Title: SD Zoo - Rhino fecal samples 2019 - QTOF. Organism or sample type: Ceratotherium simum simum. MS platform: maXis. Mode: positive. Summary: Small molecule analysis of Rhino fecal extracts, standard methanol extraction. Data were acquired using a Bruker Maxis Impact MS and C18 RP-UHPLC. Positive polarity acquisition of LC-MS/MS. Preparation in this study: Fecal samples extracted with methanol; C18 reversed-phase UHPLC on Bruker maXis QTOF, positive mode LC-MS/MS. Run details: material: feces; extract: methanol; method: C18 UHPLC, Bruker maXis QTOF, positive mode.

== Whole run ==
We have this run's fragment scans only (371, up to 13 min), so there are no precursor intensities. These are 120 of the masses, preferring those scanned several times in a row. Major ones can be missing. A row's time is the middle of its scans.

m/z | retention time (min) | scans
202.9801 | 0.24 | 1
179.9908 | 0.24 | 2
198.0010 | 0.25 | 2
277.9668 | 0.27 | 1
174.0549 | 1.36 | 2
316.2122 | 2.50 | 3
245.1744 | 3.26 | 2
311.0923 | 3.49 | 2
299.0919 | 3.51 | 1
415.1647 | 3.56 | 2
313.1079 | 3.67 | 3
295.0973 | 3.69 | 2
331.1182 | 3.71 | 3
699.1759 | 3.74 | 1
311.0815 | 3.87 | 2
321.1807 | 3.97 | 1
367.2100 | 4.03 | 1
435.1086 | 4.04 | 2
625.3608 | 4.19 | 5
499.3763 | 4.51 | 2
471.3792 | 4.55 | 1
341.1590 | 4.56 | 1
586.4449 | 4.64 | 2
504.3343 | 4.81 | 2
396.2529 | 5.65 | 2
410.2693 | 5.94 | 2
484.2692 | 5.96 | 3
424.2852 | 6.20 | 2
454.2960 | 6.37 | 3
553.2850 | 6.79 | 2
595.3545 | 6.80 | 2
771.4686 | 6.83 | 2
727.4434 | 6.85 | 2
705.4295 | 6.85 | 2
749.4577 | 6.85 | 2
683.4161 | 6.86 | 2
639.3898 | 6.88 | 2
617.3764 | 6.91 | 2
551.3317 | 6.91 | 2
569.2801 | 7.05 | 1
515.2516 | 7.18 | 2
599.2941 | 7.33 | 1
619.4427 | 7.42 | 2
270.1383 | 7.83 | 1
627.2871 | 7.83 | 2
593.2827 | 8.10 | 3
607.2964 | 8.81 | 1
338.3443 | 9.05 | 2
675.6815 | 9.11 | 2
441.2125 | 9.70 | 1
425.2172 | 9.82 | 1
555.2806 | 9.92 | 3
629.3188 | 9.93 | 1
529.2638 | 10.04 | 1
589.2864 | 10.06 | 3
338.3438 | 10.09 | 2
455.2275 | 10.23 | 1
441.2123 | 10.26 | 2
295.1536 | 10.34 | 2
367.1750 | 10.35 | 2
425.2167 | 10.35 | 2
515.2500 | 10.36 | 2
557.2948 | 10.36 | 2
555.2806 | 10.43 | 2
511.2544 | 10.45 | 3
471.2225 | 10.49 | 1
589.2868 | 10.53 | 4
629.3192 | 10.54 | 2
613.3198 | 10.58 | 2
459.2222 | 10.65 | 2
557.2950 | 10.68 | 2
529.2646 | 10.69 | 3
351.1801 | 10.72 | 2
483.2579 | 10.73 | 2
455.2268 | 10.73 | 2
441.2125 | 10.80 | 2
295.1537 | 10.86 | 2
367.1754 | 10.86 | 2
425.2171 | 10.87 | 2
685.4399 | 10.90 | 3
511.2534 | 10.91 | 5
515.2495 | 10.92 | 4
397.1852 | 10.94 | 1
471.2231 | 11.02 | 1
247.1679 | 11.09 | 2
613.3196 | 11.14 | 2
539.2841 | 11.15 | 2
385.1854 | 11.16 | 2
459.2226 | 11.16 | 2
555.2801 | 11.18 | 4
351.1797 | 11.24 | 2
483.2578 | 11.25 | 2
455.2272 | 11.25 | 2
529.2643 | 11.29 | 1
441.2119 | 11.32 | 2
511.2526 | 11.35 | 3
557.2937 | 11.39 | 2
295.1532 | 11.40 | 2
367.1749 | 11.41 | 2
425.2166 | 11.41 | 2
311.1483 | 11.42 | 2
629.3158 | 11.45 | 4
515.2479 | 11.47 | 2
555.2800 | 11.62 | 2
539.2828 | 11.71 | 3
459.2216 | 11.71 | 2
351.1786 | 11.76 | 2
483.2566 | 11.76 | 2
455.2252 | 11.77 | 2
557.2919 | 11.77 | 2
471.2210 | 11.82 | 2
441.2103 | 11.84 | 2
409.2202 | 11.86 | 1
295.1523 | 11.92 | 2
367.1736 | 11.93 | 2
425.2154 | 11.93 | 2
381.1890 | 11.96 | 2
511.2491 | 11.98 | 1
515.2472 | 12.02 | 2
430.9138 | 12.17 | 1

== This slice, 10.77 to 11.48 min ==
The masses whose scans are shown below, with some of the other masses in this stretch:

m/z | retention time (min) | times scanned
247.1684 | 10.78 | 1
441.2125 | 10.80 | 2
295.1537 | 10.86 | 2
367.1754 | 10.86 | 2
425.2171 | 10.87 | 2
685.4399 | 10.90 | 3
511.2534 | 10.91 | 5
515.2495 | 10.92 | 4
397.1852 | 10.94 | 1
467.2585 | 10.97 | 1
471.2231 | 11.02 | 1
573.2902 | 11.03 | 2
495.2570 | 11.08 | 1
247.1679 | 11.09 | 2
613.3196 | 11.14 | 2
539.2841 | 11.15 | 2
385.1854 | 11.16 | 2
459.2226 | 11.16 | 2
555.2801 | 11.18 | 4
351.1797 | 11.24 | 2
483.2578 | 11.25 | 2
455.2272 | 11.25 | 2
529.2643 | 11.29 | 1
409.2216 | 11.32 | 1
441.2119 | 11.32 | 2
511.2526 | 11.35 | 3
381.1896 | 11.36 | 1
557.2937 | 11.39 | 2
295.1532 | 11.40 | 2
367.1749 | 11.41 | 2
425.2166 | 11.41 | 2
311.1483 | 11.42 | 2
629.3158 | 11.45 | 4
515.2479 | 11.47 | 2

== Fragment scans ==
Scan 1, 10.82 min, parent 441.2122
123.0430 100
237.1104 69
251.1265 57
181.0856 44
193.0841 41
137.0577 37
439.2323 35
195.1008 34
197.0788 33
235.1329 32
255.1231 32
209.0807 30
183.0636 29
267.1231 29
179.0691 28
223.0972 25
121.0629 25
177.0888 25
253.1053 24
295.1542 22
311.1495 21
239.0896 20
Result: Likely formula C20H34O9 ([M+Na]+, ion C20H34NaO9+). This scan alone may not settle the call.
Assigned peaks: m/z 311.1495 C16H23O6+; m/z 223.0972 C12H15O4+; m/z 193.0841 C9H14NaO3+; m/z 183.0636 C7H12NaO4+

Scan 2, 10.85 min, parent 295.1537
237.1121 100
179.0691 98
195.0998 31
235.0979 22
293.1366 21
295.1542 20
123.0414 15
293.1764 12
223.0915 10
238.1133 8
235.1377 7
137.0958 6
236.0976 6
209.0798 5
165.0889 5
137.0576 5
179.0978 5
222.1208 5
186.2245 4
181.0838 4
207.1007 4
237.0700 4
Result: Tentative composition C14H24NaO5+.

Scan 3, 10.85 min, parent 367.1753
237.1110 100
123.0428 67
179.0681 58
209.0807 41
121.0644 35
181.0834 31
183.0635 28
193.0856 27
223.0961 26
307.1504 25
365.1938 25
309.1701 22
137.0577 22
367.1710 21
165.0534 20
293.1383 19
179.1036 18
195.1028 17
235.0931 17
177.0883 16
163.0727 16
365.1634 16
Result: Tentative composition C17H28NaO7+. This scan alone may not settle the call.
Assigned peaks: m/z 367.1710 C17H28NaO7+ precursor; m/z 309.1701 C17H25O5+; m/z 307.1504 C15H24NaO5+; m/z 235.0931 C11H16NaO4+; m/z 223.0961 C12H15O4+; m/z 193.0856 C11H13O3+; m/z 183.0635 C7H12NaO4+; m/z 179.1036 C9H16NaO2+; m/z 165.0534 C7H10NaO3+; m/z 163.0727 C8H12NaO2+

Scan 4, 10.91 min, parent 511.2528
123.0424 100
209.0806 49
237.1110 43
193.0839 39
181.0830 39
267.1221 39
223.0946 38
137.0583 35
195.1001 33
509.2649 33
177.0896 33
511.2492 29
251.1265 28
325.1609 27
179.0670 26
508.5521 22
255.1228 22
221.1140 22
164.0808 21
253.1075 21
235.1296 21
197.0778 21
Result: Tentative composition C22H35N6O8+. This spectrum alone may not be enough to confirm it.
Chance of each structure for C22H34N6O8 [M+H]+: CC(NC(=O)C1CCCN1C(=O)CNC(=O)C1CC(O)CN1C(=O)C1CCCN1C(=O)CN)C(=O)O 32%; other 68%
Assigned peaks: m/z 511.2492 C22H35N6O8+ precursor; m/z 223.0946 C8H11N6O2+; m/z 193.0839 C7H9N6O+

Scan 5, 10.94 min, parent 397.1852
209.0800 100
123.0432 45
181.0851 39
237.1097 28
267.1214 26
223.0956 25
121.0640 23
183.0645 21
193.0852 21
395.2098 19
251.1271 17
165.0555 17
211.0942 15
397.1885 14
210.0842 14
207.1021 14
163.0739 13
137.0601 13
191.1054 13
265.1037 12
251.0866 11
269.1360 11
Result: Likely formula C18H30O8 ([M+Na]+, ion C18H30NaO8+). This scan alone may not settle the call.
Assigned peaks: m/z 269.1360 C12H22NaO5+; m/z 265.1037 C12H18NaO5+; m/z 211.0942 C9H16NaO4+; m/z 207.1021 C12H15O3+; m/z 183.0645 C9H11O4+; m/z 165.0555 C9H9O3+; m/z 163.0739 C8H12NaO2+

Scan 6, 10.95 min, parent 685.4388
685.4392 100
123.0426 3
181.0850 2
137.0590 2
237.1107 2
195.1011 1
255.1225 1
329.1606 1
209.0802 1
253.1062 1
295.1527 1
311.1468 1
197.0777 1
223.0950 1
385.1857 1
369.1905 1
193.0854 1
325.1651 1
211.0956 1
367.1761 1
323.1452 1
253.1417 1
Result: Tentative composition C42H63NaO4P+. Another ion of the same compound would help confirm this.

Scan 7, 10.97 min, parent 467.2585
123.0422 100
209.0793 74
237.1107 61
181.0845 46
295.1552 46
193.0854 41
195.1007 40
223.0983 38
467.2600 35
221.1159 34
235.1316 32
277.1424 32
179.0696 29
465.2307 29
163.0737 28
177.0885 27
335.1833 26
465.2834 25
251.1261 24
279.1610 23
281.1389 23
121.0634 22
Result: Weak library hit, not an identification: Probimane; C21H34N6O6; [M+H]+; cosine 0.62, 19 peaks. No formula scored well.

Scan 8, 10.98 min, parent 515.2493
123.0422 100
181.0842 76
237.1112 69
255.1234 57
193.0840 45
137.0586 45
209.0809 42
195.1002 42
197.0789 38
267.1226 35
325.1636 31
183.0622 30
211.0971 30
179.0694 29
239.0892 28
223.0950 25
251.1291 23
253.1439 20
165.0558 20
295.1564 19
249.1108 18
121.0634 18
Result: Tentative composition C23H40NaO11+. This scan alone may not settle the call.
Assigned peaks: m/z 253.1439 C14H21O4+; m/z 239.0892 C10H16NaO5+; m/z 211.0971 C11H15O4+; m/z 193.0840 C9H14NaO3+; m/z 183.0622 C7H12NaO4+; m/z 165.0558 C9H9O3+

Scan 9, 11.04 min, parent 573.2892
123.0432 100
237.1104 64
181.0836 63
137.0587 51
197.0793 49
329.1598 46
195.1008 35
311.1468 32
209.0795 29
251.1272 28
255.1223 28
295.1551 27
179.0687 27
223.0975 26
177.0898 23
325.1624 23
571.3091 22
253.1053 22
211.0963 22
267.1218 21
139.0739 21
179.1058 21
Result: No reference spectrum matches. Candidate ion formulas, none certain: C26H46NaO12+ 0.13.

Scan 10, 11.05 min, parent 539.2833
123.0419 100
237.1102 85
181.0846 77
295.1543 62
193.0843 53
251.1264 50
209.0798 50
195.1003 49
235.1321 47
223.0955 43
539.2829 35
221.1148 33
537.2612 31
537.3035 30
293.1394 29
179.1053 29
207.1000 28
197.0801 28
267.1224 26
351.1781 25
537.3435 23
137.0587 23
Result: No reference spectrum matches. Candidate ion formulas, none certain: C26H44NaO10+ 0.14.

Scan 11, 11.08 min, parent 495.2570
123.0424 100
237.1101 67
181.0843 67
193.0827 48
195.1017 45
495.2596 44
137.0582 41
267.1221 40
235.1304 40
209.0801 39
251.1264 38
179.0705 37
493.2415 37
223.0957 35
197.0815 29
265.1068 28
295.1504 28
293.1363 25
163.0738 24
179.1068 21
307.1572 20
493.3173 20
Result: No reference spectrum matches. Candidate ion formulas, none certain: C24H40NaO9+ 0.14.

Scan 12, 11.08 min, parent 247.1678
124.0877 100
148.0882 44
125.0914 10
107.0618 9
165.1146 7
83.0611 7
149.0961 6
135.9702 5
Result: Tentative composition C12H19N6+.
Assigned peaks: m/z 165.1146 C8H13N4+; m/z 148.0882 C8H10N3+; m/z 124.0877 C6H10N3+; m/z 83.0611 C4H7N2+

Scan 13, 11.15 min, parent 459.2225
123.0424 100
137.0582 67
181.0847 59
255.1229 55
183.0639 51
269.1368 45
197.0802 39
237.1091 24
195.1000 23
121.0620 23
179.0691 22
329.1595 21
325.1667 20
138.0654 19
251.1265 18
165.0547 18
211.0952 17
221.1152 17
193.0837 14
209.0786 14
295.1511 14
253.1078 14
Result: Tentative composition C20H36NaO10+. Another ion of the same compound would help confirm this.
Assigned peaks: m/z 325.1667 C17H25O6+; m/z 221.1152 C11H18NaO3+; m/z 193.0837 C9H14NaO3+; m/z 165.0547 C9H9O3+

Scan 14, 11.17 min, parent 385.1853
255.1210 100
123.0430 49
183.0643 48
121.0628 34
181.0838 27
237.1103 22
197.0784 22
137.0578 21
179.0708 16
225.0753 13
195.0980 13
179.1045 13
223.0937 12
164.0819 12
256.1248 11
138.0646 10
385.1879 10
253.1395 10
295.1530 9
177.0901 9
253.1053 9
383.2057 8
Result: Tentative composition C17H30NaO8+.
Assigned peaks: m/z 385.1879 C17H30NaO8+ precursor; m/z 253.1395 C12H22NaO4+; m/z 253.1053 C11H18NaO5+; m/z 225.0753 C9H14NaO5+; m/z 223.0937 C10H16NaO4+; m/z 179.1045 C9H16NaO2+

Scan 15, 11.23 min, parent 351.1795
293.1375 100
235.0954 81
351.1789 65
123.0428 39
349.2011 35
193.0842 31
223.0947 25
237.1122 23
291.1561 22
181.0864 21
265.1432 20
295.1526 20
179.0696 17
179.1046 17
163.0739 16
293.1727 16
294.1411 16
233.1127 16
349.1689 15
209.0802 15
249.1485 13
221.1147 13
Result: Likely formula C17H28O6 ([M+Na]+, ion C17H28NaO6+).
Assigned peaks: m/z 351.1789 C17H28NaO6+ precursor; m/z 291.1561 C15H24NaO4+; m/z 249.1485 C15H21O3+; m/z 235.0954 C11H16NaO4+; m/z 223.0947 C10H16NaO4+; m/z 221.1147 C11H18NaO3+; m/z 193.0842 C9H14NaO3+; m/z 179.1046 C9H16NaO2+; m/z 163.0739 C8H12NaO2+

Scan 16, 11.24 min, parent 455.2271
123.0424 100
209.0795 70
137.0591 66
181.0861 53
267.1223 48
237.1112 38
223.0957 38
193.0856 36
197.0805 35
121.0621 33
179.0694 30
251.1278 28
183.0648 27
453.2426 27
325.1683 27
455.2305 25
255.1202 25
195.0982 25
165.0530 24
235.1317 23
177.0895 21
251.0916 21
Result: Tentative composition C21H36NaO9+. This scan alone may not settle the call.
Assigned peaks: m/z 455.2305 C21H36NaO9+ precursor; m/z 193.0856 C11H13O3+; m/z 183.0648 C9H11O4+; m/z 165.0530 C7H10NaO3+

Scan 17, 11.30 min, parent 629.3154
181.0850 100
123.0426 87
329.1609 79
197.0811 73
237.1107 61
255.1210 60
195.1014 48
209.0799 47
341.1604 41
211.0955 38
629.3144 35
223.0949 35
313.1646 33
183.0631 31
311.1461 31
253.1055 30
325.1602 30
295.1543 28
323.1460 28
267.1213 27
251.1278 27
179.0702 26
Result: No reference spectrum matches. Candidate ion formulas, none certain: C29H50NaO13+ 0.13.

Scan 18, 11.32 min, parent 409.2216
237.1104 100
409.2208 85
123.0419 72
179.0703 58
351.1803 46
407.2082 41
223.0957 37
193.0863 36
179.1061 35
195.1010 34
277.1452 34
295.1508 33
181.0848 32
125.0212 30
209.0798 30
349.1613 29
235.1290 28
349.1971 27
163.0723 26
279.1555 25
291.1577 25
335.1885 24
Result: Tentatively CN(c1ccc(C=CCC(NC(=O)C2CCCCC2)C(=O)O)cc1)c1ncccn1 (C23H28N4O3, [M+H]+). This scan alone may not settle the call.
Chance of each structure for C23H28N4O3 [M+H]+: CN(c1ccc(C=CCC(NC(=O)C2CCCCC2)C(=O)O)cc1)c1ncccn1 52%; other 48%
Assigned peaks: m/z 409.2208 C23H29N4O3+ precursor; m/z 351.1803 C20H23N4O2+; m/z 335.1885 C20H23N4O+; m/z 277.1452 C17H17N4+; m/z 193.0863 C11H13O3+; m/z 179.1061 C11H15O2+

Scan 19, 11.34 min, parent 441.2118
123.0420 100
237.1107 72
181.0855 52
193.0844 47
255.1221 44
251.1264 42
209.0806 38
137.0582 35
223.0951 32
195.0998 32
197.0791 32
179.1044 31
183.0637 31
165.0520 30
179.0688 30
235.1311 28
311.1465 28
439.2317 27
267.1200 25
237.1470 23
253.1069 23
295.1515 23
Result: Tentative composition C20H34NaO9+. This scan alone may not settle the call.
Assigned peaks: m/z 311.1465 C14H24NaO6+; m/z 193.0844 C9H14NaO3+; m/z 183.0637 C7H12NaO4+; m/z 179.1044 C9H16NaO2+; m/z 165.0520 C7H10NaO3+

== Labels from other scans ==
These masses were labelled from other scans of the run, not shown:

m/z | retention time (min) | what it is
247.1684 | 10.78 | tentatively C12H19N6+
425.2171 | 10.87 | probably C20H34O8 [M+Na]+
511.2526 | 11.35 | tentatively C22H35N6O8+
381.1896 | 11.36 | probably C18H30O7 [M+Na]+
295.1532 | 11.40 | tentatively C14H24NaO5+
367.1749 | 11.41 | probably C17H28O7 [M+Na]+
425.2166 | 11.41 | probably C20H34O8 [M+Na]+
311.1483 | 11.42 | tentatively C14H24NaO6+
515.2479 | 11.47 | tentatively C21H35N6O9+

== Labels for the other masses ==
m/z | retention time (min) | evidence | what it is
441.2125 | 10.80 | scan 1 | probably C20H34O9 [M+Na]+
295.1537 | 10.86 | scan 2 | tentatively C14H24NaO5+
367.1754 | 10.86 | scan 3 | tentatively C17H28NaO7+
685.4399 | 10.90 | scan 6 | tentatively C42H63NaO4P+
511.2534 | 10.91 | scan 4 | tentatively C22H35N6O8+
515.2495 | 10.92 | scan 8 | tentatively C23H40NaO11+
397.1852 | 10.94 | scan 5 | probably C18H30O8 [M+Na]+
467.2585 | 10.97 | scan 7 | unknown
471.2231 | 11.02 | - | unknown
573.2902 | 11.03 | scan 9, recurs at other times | unknown (perhaps background, or a peak's tail)
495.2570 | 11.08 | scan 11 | unknown
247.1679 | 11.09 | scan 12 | tentatively C12H19N6+
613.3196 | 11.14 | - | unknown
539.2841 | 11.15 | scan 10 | unknown
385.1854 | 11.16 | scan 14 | tentatively C17H30NaO8+
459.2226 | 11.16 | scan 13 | tentatively C20H36NaO10+
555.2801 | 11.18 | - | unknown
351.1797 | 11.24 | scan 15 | probably C17H28O6 [M+Na]+
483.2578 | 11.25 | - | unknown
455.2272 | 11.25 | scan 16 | tentatively C21H36NaO9+
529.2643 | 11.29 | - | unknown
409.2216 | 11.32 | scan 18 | tentatively CN(c1ccc(C=CCC(NC(=O)C2CCCCC2)C(=O)O)cc1)c1ncccn1, C23H28N4O3 [M+H]+
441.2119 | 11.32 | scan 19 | tentatively C20H34NaO9+
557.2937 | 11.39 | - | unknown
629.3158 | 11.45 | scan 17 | unknown